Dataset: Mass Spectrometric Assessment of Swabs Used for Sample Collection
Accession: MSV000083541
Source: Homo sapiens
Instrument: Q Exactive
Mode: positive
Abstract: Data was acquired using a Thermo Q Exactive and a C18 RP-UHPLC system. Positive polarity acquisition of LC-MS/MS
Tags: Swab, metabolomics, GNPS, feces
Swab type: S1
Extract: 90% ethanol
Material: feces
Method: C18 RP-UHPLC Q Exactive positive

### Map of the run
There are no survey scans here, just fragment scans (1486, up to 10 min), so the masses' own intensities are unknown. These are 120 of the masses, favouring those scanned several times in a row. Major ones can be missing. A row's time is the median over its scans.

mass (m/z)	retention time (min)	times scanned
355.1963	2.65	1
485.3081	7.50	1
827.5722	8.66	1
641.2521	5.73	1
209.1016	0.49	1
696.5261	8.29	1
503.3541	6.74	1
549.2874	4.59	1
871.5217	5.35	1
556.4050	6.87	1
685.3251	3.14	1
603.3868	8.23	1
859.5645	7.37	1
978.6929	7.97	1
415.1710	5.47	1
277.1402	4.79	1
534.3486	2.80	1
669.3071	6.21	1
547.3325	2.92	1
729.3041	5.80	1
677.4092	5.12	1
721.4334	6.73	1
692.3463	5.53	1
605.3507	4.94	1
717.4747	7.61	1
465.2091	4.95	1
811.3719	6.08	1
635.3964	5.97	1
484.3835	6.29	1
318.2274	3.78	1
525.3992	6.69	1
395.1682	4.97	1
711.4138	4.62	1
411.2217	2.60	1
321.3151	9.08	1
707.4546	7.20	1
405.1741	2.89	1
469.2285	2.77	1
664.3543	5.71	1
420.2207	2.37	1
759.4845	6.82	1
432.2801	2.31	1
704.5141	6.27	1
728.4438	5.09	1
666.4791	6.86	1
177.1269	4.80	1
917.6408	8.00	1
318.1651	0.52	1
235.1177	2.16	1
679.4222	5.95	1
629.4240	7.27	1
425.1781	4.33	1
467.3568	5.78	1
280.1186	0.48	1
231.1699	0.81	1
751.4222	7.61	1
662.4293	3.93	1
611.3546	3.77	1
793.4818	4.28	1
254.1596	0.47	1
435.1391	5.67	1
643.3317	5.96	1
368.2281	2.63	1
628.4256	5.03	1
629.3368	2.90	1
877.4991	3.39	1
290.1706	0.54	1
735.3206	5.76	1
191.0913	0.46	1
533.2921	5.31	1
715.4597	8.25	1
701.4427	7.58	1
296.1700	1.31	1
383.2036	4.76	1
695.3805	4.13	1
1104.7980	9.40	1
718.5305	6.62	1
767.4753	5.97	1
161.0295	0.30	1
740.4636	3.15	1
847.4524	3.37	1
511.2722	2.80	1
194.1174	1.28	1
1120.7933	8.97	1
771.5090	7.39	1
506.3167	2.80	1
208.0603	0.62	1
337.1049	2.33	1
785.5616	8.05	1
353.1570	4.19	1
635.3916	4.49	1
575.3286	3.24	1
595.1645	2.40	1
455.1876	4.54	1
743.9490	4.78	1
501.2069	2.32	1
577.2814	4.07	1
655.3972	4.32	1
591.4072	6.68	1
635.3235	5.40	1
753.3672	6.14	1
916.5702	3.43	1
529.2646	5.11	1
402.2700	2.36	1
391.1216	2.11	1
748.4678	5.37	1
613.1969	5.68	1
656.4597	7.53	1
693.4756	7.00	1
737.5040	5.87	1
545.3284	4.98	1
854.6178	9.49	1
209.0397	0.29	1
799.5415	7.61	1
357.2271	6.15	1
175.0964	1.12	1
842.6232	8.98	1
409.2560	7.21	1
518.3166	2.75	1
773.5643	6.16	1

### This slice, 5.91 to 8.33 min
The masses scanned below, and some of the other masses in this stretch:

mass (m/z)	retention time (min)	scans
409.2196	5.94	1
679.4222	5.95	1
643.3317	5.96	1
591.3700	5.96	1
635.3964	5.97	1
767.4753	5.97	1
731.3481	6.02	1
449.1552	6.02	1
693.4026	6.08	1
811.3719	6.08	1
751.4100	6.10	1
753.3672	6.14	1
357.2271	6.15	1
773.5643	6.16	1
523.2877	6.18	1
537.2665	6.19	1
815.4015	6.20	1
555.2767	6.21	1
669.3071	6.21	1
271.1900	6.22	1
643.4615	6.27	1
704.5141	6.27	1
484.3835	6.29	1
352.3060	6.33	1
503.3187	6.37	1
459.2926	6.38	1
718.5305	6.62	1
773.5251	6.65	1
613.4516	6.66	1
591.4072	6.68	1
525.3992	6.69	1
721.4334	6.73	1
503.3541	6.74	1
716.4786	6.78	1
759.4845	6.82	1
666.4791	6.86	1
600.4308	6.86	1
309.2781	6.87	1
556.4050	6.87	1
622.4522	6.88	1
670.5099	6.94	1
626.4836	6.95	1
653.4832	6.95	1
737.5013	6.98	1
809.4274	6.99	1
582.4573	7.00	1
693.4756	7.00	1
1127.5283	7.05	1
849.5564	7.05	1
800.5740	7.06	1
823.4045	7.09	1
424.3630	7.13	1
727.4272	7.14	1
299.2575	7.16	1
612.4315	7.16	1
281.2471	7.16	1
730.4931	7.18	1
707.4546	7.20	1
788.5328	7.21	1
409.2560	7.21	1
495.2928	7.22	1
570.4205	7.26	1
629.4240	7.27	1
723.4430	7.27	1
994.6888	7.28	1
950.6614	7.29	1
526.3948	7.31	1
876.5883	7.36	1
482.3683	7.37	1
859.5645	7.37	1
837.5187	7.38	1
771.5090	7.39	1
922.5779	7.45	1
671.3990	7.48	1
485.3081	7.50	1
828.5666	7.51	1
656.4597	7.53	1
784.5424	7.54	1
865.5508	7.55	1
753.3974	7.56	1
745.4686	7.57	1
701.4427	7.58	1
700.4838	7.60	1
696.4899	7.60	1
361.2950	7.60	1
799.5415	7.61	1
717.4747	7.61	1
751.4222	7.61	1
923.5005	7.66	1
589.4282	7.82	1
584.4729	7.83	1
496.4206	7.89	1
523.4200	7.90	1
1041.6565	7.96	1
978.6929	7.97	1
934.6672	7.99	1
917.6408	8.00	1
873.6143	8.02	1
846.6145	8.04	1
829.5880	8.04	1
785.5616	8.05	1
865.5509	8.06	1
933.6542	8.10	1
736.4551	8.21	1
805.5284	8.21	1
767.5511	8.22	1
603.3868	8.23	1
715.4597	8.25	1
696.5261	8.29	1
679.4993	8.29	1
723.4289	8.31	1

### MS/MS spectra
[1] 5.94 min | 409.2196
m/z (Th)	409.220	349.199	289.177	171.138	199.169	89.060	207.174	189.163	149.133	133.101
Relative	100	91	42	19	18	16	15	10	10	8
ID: Ion C20H34NaO7+, likely [M+Na]+ of C20H34O7; structure open.
Fragment ions:
m/z 409.220 C20H34NaO7+ (precursor)
m/z 349.199 C18H30NaO5+ (C2H4O2 lost)
m/z 289.177 C16H26NaO3+ (C4H8O4 lost)
m/z 207.174 C14H23O+
m/z 199.169 C12H23O2+
m/z 189.163 C14H21+
m/z 171.138 C10H19O2+
m/z 149.133 C11H17+
m/z 89.060 C4H9O2+

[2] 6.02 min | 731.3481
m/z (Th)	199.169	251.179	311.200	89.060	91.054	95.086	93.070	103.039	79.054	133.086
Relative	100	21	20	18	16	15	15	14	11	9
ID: Formula candidates: C35H55O16+, score 0.83. If right, neutral C35H54O16, [M+H]+. If C35H55O16+: fragments: 311.200 C21H27O2+, 251.179 C19H23+, 199.169 C12H23O2+, 103.039 C4H7O3+, 95.086 C7H11+, 93.070 C7H9+, 91.054 C7H7+, 89.060 C4H9O2+, 79.054 C6H7+. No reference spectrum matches.

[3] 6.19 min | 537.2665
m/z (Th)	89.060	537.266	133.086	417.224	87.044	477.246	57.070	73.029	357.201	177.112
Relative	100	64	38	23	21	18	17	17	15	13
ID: Ion C26H42NaO10+, likely [M+Na]+ of C26H42O10; structure open.
Fragment ions:
m/z 537.266 C26H42NaO10+ (precursor)
m/z 477.246 C24H38NaO8+ (C2H4O2 lost)
m/z 417.224 C22H34NaO6+ (C4H8O4 lost)
m/z 89.060 C4H9O2+
m/z 87.044 C4H7O2+
m/z 73.029 C3H5O2+
m/z 57.070 C4H9+

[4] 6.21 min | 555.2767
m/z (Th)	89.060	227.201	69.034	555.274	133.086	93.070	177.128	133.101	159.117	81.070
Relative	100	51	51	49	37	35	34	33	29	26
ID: The ion is C26H44NaO11+. Another ion of the same compound would help confirm this.
Fragment ions:
m/z 555.274 C26H44NaO11+ (precursor)
m/z 227.201 C14H27O2+
m/z 177.128 C12H17O+
m/z 159.117 C12H15+
m/z 93.070 C7H9+
m/z 89.060 C4H9O2+
m/z 81.070 C6H9+
m/z 69.034 C4H5O+

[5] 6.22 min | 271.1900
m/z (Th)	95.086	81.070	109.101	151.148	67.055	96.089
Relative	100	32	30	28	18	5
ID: Ion C15H27O4+, likely [M+H]+ of C15H26O4; structure open.
Fragment ions:
m/z 151.148 C11H19+ (C4H8O4 lost)
m/z 109.101 C8H13+ (C7H14O4 lost)
m/z 95.086 C7H11+ (C8H16O4 lost)
m/z 81.070 C6H9+ (C9H18O4 lost)
m/z 67.055 C5H7+

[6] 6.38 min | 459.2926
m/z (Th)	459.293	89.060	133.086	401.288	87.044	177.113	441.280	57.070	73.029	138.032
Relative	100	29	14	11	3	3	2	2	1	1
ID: Fragments with one fitting formula: 89.060 C4H9O2+, 87.044 C4H7O2+, 73.029 C3H5O2+, 57.070 C4H9+. Possible markers: 89.060 (polyethylene glycol unit). No confident formula. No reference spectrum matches.

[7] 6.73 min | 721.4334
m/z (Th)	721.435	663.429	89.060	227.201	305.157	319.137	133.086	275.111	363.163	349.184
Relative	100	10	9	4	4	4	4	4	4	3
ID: Tentatively CCCCCCCCCCCC(=O)OCCOCCOCCOCCOCCOCCOCCOCCOCCOCCOCC(=O)O or a related isomer (C34H66O14, [M+Na]+).
Fragment ions:
m/z 721.435 C34H66NaO14+ (precursor)
m/z 363.163 C14H28NaO9+
m/z 349.184 C14H30NaO8+
m/z 305.157 C12H26NaO7+
m/z 227.201 C14H27O2+
m/z 89.060 C4H9O2+

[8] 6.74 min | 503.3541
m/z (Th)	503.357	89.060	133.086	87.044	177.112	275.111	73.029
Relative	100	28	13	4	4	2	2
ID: Ion C25H52NaO8+, likely [M+Na]+ of C25H52O8; structure open. Class: Organooxygen compounds. Another ion of the same compound would help confirm this.
Fragment ions:
m/z 503.357 C25H52NaO8+ (precursor)
m/z 275.111 C10H20NaO7+
m/z 89.060 C4H9O2+
m/z 87.044 C4H7O2+
m/z 73.029 C3H5O2+

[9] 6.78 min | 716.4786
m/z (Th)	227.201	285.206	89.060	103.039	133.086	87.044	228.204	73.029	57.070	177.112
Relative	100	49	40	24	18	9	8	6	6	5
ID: Comes out with scan 7, and the two masses fit one molecule, C34H66O14, as [M+Na]+ there and [M+NH4]+ here. So this ion is probably C34H70NO14+.
Fragment ions:
m/z 285.206 C16H29O4+
m/z 227.201 C14H27O2+
m/z 103.039 C4H7O3+
m/z 89.060 C4H9O2+
m/z 87.044 C4H7O2+
m/z 73.029 C3H5O2+
m/z 57.070 C4H9+
Structure candidates for C34H66O14 [M+NH4]+, most likely first:
CCCCCCCCCCCC(=O)OCCOCCOCCOCCOCCOCCOCCOCCOCCOCCOCC(=O)O: 26%
CCCCCCCCCCCC(=O)OCCOC(=O)COCCOCCOCCOCCOCCOCCOCCOCCOCCO (in silico): 3%
none of these: 71%

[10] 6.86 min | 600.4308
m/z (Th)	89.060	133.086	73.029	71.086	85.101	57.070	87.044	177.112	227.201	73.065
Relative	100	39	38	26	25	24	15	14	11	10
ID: Ion C29H62NO11+, likely [M+NH4]+ of C29H58O11; structure open.
Fragment ions:
m/z 227.201 C14H27O2+
m/z 89.060 C4H9O2+
m/z 87.044 C4H7O2+
m/z 85.101 C6H13+
m/z 73.065 C4H9O+
m/z 73.029 C3H5O2+
m/z 71.086 C5H11+
m/z 57.070 C4H9+

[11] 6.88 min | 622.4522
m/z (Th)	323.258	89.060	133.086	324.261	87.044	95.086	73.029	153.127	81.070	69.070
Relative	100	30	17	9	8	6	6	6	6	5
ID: Ion C32H64NO10+, likely [M+NH4]+ of C32H60O10; structure open. Class: Fatty Acyls.
Fragment ions:
m/z 323.258 C20H35O3+
m/z 153.127 C10H17O+
m/z 95.086 C7H11+
m/z 89.060 C4H9O2+
m/z 87.044 C4H7O2+
m/z 81.070 C6H9+
m/z 73.029 C3H5O2+
m/z 69.070 C5H9+

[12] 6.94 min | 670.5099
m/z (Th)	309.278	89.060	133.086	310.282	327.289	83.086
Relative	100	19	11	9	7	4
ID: The ion is C34H72NO11+. Another ion of the same compound would help confirm this.
Fragment ions:
m/z 327.289 C20H39O3+
m/z 309.278 C20H37O2+
m/z 89.060 C4H9O2+
m/z 83.086 C6H11+

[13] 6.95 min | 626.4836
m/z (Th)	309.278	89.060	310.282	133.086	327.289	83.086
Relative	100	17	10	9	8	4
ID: Ion C32H68NO10+, likely [M+NH4]+ of C32H64O10; structure open.
Fragment ions:
m/z 327.289 C20H39O3+
m/z 309.278 C20H37O2+
m/z 89.060 C4H9O2+
m/z 83.086 C6H11+

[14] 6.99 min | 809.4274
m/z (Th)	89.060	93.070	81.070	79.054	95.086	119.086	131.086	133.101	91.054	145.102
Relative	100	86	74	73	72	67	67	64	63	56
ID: Ion C42H65O15+; neutral C42H64O15, RDBE 11; structure open.
Fragment ions:
m/z 145.102 C11H13+
m/z 131.086 C10H11+
m/z 119.086 C9H11+
m/z 95.086 C7H11+
m/z 93.070 C7H9+
m/z 91.054 C7H7+
m/z 89.060 C4H9O2+
m/z 81.070 C6H9+
m/z 79.054 C6H7+

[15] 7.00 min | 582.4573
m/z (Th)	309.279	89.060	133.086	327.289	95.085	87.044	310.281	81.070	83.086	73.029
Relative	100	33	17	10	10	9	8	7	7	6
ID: The ion is C30H64NO9+. Another ion of the same compound would help confirm this.
Fragment ions:
m/z 309.279 C20H37O2+
m/z 95.085 C7H11+
m/z 89.060 C4H9O2+
m/z 87.044 C4H7O2+
m/z 83.086 C6H11+
m/z 81.070 C6H9+
m/z 73.029 C3H5O2+

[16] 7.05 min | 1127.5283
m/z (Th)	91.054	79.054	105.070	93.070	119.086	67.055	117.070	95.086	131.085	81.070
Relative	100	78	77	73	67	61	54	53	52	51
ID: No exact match. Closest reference: isoescin Ib, CC=C(C)C(=O)OC1C(O)C2(COC(C)=O)C(O)CC3(C)C(=CCC4C5(C)CCC(OC6OC(C(=O)O)C(OC7OC(CO)C(O)C(O)C7O)C(O)C6OC6OC(CO)C(O)C(O)C6O)C(C)(CO)C5CCC43C)C2CC1(C)C ([M+H]+ 1131.5582), shifted by -4.0313 (-H4). So [M+H]+ of C55H82O24. The link is tentative.
Fragment ions:
m/z 131.085 C10H11+
m/z 119.086 C9H11+
m/z 117.070 C9H9+
m/z 105.070 C8H9+
m/z 95.086 C7H11+
m/z 93.070 C7H9+
m/z 91.054 C7H7+
m/z 81.070 C6H9+
m/z 79.054 C6H7+
m/z 67.055 C5H7+

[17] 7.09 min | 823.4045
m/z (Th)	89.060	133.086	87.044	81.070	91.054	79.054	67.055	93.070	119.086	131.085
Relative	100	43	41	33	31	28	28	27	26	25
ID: Fragments with one fitting formula: 131.085 C10H11+, 119.086 C9H11+, 93.070 C7H9+, 91.054 C7H7+, 89.060 C4H9O2+, 87.044 C4H7O2+, 81.070 C6H9+, 79.054 C6H7+, 67.055 C5H7+. Possible markers: 91.054 (benzyl or tropylium), 89.060 (polyethylene glycol unit). No confident formula. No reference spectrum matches.

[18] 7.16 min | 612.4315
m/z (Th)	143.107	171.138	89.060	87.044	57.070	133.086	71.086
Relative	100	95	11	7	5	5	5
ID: Ion C30H62NO11+, likely [M+NH4]+ of C30H58O11; structure open.
Fragment ions:
m/z 171.138 C10H19O2+
m/z 143.107 C8H15O2+
m/z 89.060 C4H9O2+
m/z 87.044 C4H7O2+
m/z 71.086 C5H11+
m/z 57.070 C4H9+
Structure candidates for C30H58O11 [M+NH4]+, most likely first:
CCCCCC(=O)OCCOCCOCCOCCOCCOCCOCCOCCOC(=O)C(CC)CCCC: 23%
CCCCCCCC(=O)OCCOCCOCCOCCOCCOCCOCCOCCOC(=O)CCCCC: 20%
none of these: 57%

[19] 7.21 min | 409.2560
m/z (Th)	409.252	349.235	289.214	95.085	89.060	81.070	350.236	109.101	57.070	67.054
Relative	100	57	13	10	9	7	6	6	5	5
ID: Precursor loses C2H4O2 to 349.235. Fragments with one fitting formula: 109.101 C8H13+, 95.085 C7H11+, 89.060 C4H9O2+, 81.070 C6H9+, 67.054 C5H7+, 57.070 C4H9+. Possible markers: 89.060 (polyethylene glycol unit). No confident formula. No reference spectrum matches.

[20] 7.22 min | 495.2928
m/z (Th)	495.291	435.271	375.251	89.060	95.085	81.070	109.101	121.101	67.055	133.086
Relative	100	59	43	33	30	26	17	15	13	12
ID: Ion C25H44NaO8+, likely [M+Na]+ of C25H44O8; structure open.
Fragment ions:
m/z 495.291 C25H44NaO8+ (precursor)
m/z 435.271 C23H40NaO6+ (C2H4O2 lost)
m/z 375.251 C21H36NaO4+ (C4H8O4 lost)
m/z 121.101 C9H13+
m/z 109.101 C8H13+
m/z 95.085 C7H11+
m/z 89.060 C4H9O2+
m/z 81.070 C6H9+
m/z 67.055 C5H7+

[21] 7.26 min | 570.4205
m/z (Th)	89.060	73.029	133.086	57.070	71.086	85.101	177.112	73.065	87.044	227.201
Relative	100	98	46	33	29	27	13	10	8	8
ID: Ion C28H60NO10+, likely [M+NH4]+ of C28H56O10; structure open.
Fragment ions:
m/z 227.201 C14H27O2+
m/z 89.060 C4H9O2+
m/z 87.044 C4H7O2+
m/z 85.101 C6H13+
m/z 73.065 C4H9O+
m/z 73.029 C3H5O2+
m/z 71.086 C5H11+
m/z 57.070 C4H9+
Structure candidates for C28H56O10 [M+NH4]+, most likely first:
CCCCCCCCCCCC(=O)OCCOCCOCCOCCOCCOCCOCCOCCO: 25%
none of these: 75%

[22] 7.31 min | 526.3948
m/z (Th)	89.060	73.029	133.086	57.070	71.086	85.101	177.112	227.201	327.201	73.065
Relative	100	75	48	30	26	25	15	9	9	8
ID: Ion C26H56NO9+, likely [M+NH4]+ of C26H52O9; structure open.
Fragment ions:
m/z 327.201 C14H31O8+ (C12H25NO lost)
m/z 227.201 C14H27O2+
m/z 89.060 C4H9O2+
m/z 85.101 C6H13+
m/z 73.065 C4H9O+
m/z 73.029 C3H5O2+
m/z 71.086 C5H11+
m/z 57.070 C4H9+
Structure candidates for C26H52O9 [M+NH4]+, most likely first:
CCCCCCCCCCCOCCOCCOCCOCCOCCOCCOCCOC=O (in silico): 9%
CCCCCCCCCCCC(=O)OCCOCCOCCOCCOCCOCCOCCO: 6%
none of these: 85%

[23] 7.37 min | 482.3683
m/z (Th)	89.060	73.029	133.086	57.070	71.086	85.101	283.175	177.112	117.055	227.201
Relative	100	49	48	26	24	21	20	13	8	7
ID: Ion C24H52NO8+, likely [M+NH4]+ of C24H48O8; structure open. Class: Carboxylic acids and derivatives.
Fragment ions:
m/z 283.175 C12H27O7+ (C12H25NO lost)
m/z 227.201 C14H27O2+
m/z 117.055 C5H9O3+
m/z 89.060 C4H9O2+
m/z 85.101 C6H13+
m/z 73.029 C3H5O2+
m/z 71.086 C5H11+
m/z 57.070 C4H9+
Structure candidates for C24H48O8 [M+NH4]+, most likely first:
CCCCCCCCCCCOCCOCCOCCOCCOCCOCCOC=O (in silico): 6%
CCCCCCCCCCCC(=O)OCCOCCOCCOCCOCCOCCO: 4%
none of these: 90%

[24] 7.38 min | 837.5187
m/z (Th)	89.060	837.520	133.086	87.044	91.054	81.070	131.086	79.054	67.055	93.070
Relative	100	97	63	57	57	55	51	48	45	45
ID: Ion C40H78NaO16+, likely [M+Na]+ of C40H78O16; structure open. Another ion of the same compound would help confirm this.
Fragment ions:
m/z 837.520 C40H78NaO16+ (precursor)
m/z 131.086 C10H11+
m/z 93.070 C7H9+
m/z 91.054 C7H7+
m/z 89.060 C4H9O2+
m/z 87.044 C4H7O2+
m/z 81.070 C6H9+
m/z 79.054 C6H7+
m/z 67.055 C5H7+

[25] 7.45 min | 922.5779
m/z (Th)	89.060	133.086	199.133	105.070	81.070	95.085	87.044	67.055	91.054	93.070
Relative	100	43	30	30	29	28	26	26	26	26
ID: Fragments with one fitting formula: 105.070 C8H9+, 95.085 C7H11+, 93.070 C7H9+, 91.054 C7H7+, 89.060 C4H9O2+, 87.044 C4H7O2+, 81.070 C6H9+, 67.055 C5H7+. Possible markers: 91.054 (benzyl or tropylium), 89.060 (polyethylene glycol unit). No confident formula. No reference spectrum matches.

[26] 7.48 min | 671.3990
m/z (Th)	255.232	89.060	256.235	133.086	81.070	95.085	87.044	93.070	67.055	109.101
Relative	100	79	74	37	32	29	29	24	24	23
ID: Fragments with one fitting formula: 109.101 C8H13+, 95.085 C7H11+, 93.070 C7H9+, 89.060 C4H9O2+, 87.044 C4H7O2+, 81.070 C6H9+, 67.055 C5H7+. Possible markers: 89.060 (polyethylene glycol unit). No confident formula. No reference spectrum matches.

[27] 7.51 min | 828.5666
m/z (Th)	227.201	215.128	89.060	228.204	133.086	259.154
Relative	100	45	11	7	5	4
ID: Ion C41H82NO15+, likely [M+NH4]+ of C41H78O15; structure open.
Fragment ions:
m/z 259.154 C13H23O5+
m/z 227.201 C14H27O2+
m/z 215.128 C11H19O4+
m/z 89.060 C4H9O2+
Structure candidates for C41H78O15 [M+NH4]+, most likely first:
CCCCCCCCCCCC(=O)OCCOCCOCCOCCOCCOCCOCCOCCOCCOCCOC(=O)CCCCCCCC(=O)O (in silico): 15%
none of these: 85%

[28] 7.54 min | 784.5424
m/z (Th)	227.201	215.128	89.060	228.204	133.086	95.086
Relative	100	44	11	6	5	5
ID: Ion C39H78NO14+, likely [M+NH4]+ of C39H74O14; structure open.
Fragment ions:
m/z 227.201 C14H27O2+
m/z 215.128 C11H19O4+
m/z 95.086 C7H11+
m/z 89.060 C4H9O2+

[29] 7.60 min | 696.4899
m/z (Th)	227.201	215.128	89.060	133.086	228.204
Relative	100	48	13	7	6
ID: Ion C35H70NO12+, likely [M+NH4]+ of C35H66O12; structure open.
Fragment ions:
m/z 227.201 C14H27O2+
m/z 215.128 C11H19O4+
m/z 89.060 C4H9O2+
Structure candidates for C35H66O12 [M+NH4]+, most likely first:
CCCCCCCCCCCC(=O)OCCOCCOCCOCCOCCOCCOCCOC(=O)CCCCCCCC(=O)O (in silico): 14%
C#CCOCCOCCOCCOCCOCCOCCOCCOCCOCCOCCOC(=O)CCCCCCCCCCC: 4%
none of these: 82%

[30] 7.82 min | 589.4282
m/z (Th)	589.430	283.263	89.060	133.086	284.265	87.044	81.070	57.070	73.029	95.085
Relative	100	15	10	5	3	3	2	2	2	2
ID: Ion C30H62NaO9+, likely [M+Na]+ of C30H62O9; structure open. Another ion of the same compound would help confirm this.
Fragment ions:
m/z 589.430 C30H62NaO9+ (precursor)
m/z 283.263 C18H35O2+
m/z 95.085 C7H11+
m/z 89.060 C4H9O2+
m/z 87.044 C4H7O2+
m/z 81.070 C6H9+
m/z 73.029 C3H5O2+
m/z 57.070 C4H9+

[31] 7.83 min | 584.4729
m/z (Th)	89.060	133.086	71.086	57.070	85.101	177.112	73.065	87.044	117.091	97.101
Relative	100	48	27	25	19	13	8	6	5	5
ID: Comes out with scan 30, and the two masses fit one molecule, C30H62O9, as [M+Na]+ there and [M+NH4]+ here. Tentatively CCCCCCCCCCCCCCOCCOCCOCCOCCOCCOCCOCCOCCO or a related isomer (C30H62O9, [M+NH4]+).
Fragment ions:
m/z 117.091 C6H13O2+
m/z 97.101 C7H13+
m/z 89.060 C4H9O2+
m/z 87.044 C4H7O2+
m/z 85.101 C6H13+
m/z 73.065 C4H9O+
m/z 71.086 C5H11+
m/z 57.070 C4H9+

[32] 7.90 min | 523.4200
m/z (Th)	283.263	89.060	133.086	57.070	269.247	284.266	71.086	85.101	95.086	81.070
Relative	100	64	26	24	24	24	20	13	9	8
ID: Best ion formula, uncertain: C28H59O8+. Another ion of the same compound would help confirm this.
Fragment ions:
m/z 283.263 C18H35O2+
m/z 269.247 C17H33O2+
m/z 95.086 C7H11+
m/z 85.101 C6H13+
m/z 81.070 C6H9+
m/z 71.086 C5H11+
m/z 57.070 C4H9+

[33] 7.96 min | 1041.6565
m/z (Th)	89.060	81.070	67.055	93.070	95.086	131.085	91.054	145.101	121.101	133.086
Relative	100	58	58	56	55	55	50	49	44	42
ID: Fragments with one fitting formula: 145.101 C11H13+, 131.085 C10H11+, 121.101 C9H13+, 95.086 C7H11+, 93.070 C7H9+, 91.054 C7H7+, 89.060 C4H9O2+, 81.070 C6H9+, 67.055 C5H7+. Possible markers: 91.054 (benzyl or tropylium), 89.060 (polyethylene glycol unit). No confident formula. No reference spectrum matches.

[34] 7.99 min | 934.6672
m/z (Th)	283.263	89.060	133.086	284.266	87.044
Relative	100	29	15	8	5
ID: Likely CCCCCCCCCCCCCCCC(=O)OCCOCCOCCOCCOCCOCCOCCOCCOCCOCCOCCOCCOCCOCCOCCO or a close isomer (C46H92O17, [M+NH4]+).
Fragment ions:
m/z 283.263 C18H35O2+
m/z 89.060 C4H9O2+
m/z 87.044 C4H7O2+

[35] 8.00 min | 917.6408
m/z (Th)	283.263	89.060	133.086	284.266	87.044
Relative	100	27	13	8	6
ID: Appears at about the same time as scan 34, and together they fit one molecule, C46H92O17, as [M+NH4]+ there and [M+H]+ here. So this ion is probably C46H93O17+.
Fragment ions:
m/z 283.263 C18H35O2+
m/z 89.060 C4H9O2+
m/z 87.044 C4H7O2+

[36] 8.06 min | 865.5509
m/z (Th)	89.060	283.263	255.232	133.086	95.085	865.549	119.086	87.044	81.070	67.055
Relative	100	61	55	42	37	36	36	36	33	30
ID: Ion C42H82NaO16+, likely [M+Na]+ of C42H82O16; structure open. Another ion of the same compound would help confirm this.
Fragment ions:
m/z 865.549 C42H82NaO16+ (precursor)
m/z 283.263 C18H35O2+
m/z 255.232 C16H31O2+
m/z 119.086 C9H11+
m/z 95.085 C7H11+
m/z 89.060 C4H9O2+
m/z 87.044 C4H7O2+
m/z 81.070 C6H9+
m/z 67.055 C5H7+

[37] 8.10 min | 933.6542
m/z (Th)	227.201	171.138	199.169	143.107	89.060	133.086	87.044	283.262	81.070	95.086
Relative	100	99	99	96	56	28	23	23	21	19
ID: Fragments with one fitting formula: 171.138 C10H19O2+, 143.107 C8H15O2+, 95.086 C7H11+, 89.060 C4H9O2+, 87.044 C4H7O2+, 81.070 C6H9+. Possible markers: 89.060 (polyethylene glycol unit). No confident formula. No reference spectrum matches.

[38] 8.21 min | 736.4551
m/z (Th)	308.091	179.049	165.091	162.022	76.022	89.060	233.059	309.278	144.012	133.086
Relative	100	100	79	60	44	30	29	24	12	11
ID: The ion is C39H66N3O8S+.
Fragment ions:
m/z 309.278 C20H37O2+
m/z 165.091 C10H13O2+
m/z 162.022 C5H8NO3S+
m/z 144.012 C5H6NO2S+
m/z 76.022 C2H6NS+

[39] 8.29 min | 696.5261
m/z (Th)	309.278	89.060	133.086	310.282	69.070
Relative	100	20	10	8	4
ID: Tentatively CCCCCCCCC=CCCCCCCCC(=O)OCCOCCOCCOCCOCCOCCOCCOCCOCCO or a related isomer (C36H70O11, [M+NH4]+). Class: Fatty Acyls.
Fragment ions:
m/z 309.278 C20H37O2+
m/z 89.060 C4H9O2+
m/z 69.070 C5H9+

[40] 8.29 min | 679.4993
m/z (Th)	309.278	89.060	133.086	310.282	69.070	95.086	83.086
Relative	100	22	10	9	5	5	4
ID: Elutes with scan 39, and the two masses fit one molecule, C36H70O11, as [M+NH4]+ there and [M+H]+ here. That would make the ion C36H71O11+.
Fragment ions:
m/z 309.278 C20H37O2+
m/z 95.086 C7H11+
m/z 89.060 C4H9O2+
m/z 83.086 C6H11+
m/z 69.070 C5H9+

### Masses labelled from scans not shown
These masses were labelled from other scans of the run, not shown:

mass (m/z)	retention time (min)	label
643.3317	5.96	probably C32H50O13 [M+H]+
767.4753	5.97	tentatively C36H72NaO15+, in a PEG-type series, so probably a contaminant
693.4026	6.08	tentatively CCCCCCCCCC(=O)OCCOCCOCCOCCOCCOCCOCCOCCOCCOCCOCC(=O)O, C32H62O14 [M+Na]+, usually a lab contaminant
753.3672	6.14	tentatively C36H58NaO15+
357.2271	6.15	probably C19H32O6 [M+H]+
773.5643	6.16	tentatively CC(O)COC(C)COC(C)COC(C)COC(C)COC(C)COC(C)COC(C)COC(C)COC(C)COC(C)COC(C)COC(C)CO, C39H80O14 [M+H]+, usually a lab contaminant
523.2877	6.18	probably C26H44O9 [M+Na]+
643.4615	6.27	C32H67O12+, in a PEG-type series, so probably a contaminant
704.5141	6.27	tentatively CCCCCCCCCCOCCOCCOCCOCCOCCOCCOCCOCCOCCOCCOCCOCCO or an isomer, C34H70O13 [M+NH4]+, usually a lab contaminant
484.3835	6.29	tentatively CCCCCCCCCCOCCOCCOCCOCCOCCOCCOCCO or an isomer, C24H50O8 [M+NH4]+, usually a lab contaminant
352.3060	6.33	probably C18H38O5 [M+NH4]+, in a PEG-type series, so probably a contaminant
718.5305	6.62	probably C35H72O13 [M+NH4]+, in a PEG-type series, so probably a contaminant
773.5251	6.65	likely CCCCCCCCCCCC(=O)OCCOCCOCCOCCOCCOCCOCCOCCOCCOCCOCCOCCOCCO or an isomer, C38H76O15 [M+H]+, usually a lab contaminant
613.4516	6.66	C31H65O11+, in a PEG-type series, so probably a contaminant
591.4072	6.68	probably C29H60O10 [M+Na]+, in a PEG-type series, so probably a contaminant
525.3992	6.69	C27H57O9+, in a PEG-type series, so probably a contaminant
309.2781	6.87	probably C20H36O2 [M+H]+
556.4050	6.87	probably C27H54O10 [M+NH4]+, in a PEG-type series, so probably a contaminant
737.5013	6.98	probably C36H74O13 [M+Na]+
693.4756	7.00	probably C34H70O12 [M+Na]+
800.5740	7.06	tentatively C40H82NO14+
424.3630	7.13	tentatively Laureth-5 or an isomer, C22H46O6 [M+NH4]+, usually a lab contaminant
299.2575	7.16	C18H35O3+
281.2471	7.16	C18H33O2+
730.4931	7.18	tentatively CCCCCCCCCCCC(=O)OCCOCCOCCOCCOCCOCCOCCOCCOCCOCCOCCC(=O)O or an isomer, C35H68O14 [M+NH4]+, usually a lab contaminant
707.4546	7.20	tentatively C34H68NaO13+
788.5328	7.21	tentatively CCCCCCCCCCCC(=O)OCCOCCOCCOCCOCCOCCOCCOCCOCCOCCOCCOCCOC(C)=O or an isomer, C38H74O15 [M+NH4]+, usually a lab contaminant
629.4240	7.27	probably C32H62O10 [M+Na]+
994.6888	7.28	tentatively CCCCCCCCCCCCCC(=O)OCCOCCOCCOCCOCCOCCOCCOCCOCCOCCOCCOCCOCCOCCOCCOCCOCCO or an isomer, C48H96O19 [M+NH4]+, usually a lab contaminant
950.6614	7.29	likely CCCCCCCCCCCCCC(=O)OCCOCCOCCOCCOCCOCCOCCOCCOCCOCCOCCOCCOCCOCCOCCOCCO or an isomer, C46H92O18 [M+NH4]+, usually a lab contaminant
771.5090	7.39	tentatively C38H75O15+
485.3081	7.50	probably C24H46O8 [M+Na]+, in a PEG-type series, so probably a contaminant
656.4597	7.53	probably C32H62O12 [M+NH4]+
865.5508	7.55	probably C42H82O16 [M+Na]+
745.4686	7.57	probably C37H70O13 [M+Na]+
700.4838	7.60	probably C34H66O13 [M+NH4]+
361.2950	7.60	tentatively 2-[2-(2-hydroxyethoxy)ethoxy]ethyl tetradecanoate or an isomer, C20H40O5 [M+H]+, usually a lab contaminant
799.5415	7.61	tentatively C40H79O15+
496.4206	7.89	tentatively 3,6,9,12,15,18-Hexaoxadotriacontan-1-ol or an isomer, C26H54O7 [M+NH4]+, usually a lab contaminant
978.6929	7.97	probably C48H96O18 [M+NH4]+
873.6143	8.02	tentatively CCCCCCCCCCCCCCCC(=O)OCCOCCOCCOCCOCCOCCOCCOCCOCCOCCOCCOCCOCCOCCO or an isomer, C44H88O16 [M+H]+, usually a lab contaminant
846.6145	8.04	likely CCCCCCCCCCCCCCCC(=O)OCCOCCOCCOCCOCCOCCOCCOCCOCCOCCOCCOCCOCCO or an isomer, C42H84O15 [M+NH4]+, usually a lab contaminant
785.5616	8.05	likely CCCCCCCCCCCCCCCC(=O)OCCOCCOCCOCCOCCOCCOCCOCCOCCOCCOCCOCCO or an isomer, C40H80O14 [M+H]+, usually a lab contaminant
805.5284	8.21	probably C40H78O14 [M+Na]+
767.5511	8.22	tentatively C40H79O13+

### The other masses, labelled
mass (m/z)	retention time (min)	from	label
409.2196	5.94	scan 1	probably C20H34O7 [M+Na]+
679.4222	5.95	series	likely an ethoxylated polymer, in a series 44.026 Da apart in neutral mass
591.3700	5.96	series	likely an ethoxylated polymer, in a series 44.026 Da apart in neutral mass
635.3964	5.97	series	likely an ethoxylated polymer, in a series 44.026 Da apart in neutral mass
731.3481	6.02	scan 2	not assigned
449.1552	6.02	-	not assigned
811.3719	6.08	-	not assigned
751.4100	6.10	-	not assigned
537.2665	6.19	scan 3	probably C26H42O10 [M+Na]+
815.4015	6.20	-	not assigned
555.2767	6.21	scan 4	probably C26H44NaO11+
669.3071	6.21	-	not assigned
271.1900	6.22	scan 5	probably C15H26O4 [M+H]+
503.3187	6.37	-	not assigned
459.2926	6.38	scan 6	not assigned
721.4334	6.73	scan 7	tentatively CCCCCCCCCCCC(=O)OCCOCCOCCOCCOCCOCCOCCOCCOCCOCCOCC(=O)O or an isomer, C34H66O14 [M+Na]+, usually a lab contaminant
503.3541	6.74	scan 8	probably C25H52O8 [M+Na]+, in a PEG-type series, so probably a contaminant
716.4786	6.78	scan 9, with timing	probably [M+NH4]+ of the molecule that gives 721.4334 (C34H66O14), usually a lab contaminant
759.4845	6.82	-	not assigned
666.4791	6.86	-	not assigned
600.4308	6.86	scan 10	probably C29H58O11 [M+NH4]+, in a PEG-type series, so probably a contaminant
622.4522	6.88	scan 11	probably C32H60O10 [M+NH4]+
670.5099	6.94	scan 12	probably C34H72NO11+, in a PEG-type series, so probably a contaminant
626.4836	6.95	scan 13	probably C32H64O10 [M+NH4]+, in a PEG-type series, so probably a contaminant
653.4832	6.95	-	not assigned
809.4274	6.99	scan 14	C42H65O15+
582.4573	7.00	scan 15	probably C30H64NO9+, in a PEG-type series, so probably a contaminant
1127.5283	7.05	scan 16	probably C55H82O24 [M+H]+
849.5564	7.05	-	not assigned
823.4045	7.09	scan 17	not assigned
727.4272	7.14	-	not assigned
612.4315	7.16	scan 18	probably C30H58O11 [M+NH4]+
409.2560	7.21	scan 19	not assigned
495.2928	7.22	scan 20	probably C25H44O8 [M+Na]+
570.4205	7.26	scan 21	probably C28H56O10 [M+NH4]+
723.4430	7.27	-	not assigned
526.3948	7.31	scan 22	probably C26H52O9 [M+NH4]+
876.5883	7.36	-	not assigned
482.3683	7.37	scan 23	probably C24H48O8 [M+NH4]+
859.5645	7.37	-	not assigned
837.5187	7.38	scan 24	probably C40H78O16 [M+Na]+
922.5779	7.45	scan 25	not assigned
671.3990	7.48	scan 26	not assigned
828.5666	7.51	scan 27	probably C41H78O15 [M+NH4]+
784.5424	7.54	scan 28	probably C39H74O14 [M+NH4]+
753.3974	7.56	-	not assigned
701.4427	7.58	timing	probably [M+Na]+ of the molecule that gives 696.4899 (C35H66O12)
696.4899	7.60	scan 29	probably C35H66O12 [M+NH4]+
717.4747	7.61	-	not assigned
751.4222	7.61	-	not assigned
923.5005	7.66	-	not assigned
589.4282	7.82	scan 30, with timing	probably [M+Na]+ of the molecule that gives 584.4729 (tentatively CCCCCCCCCCCCCCOCCOCCOCCOCCOCCOCCOCCOCCO or an isomer), usually a lab contaminant
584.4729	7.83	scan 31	tentatively CCCCCCCCCCCCCCOCCOCCOCCOCCOCCOCCOCCOCCO or an isomer, C30H62O9 [M+NH4]+, usually a lab contaminant
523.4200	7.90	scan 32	tentatively C28H59O8+, in a PEG-type series, so probably a contaminant
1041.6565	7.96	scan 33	not assigned
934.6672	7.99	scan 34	likely CCCCCCCCCCCCCCCC(=O)OCCOCCOCCOCCOCCOCCOCCOCCOCCOCCOCCOCCOCCOCCOCCO or an isomer, C46H92O17 [M+NH4]+, usually a lab contaminant
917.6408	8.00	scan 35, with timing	probably [M+H]+ of the molecule that gives 934.6672 (C46H92O17), usually a lab contaminant
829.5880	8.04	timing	probably [M+H]+ of the molecule that gives 846.6145 (C42H84O15), usually a lab contaminant
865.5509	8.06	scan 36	probably C42H82O16 [M+Na]+
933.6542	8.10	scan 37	not assigned
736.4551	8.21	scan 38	C39H66N3O8S+
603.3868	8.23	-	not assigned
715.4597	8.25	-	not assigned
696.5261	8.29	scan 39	tentatively CCCCCCCCC=CCCCCCCCC(=O)OCCOCCOCCOCCOCCOCCOCCOCCOCCO or an isomer, C36H70O11 [M+NH4]+, usually a lab contaminant
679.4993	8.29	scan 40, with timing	probably [M+H]+ of the molecule that gives 696.5261 (C36H70O11), usually a lab contaminant
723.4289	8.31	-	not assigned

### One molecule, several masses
- At 6.73 min, 2 masses probably come from one molecule, tentatively CCCCCCCCCCCC(=O)OCCOCCOCCOCCOCCOCCOCCOCCOCCOCCOCC(=O)O or an isomer (C34H66O14), usually a lab contaminant: 721.4334 [M+Na]+ and 716.4786 [M+NH4]+.
- At 7.60 min, 2 masses probably come from one molecule, C35H66O12: 696.4899 [M+NH4]+ and 701.4427 [M+Na]+.
- At 7.83 min, 2 masses probably come from one molecule, tentatively CCCCCCCCCCCCCCOCCOCCOCCOCCOCCOCCOCCOCCO or an isomer (C30H62O9), usually a lab contaminant: 584.4729 [M+NH4]+ and 589.4282 [M+Na]+.
- At 7.99 min, 2 masses probably come from one molecule, likely CCCCCCCCCCCCCCCC(=O)OCCOCCOCCOCCOCCOCCOCCOCCOCCOCCOCCOCCOCCOCCOCCO or an isomer (C46H92O17), usually a lab contaminant: 934.6672 [M+NH4]+ and 917.6408 [M+H]+.
- At 8.04 min, 2 masses probably come from one molecule, likely CCCCCCCCCCCCCCCC(=O)OCCOCCOCCOCCOCCOCCOCCOCCOCCOCCOCCOCCOCCO or an isomer (C42H84O15), usually a lab contaminant: 846.6145 [M+NH4]+ and 829.5880 [M+H]+.
- At 8.29 min, 2 masses probably come from one molecule, tentatively CCCCCCCCC=CCCCCCCCC(=O)OCCOCCOCCOCCOCCOCCOCCOCCOCCO or an isomer (C36H70O11), usually a lab contaminant: 696.5261 [M+NH4]+ and 679.4993 [M+H]+.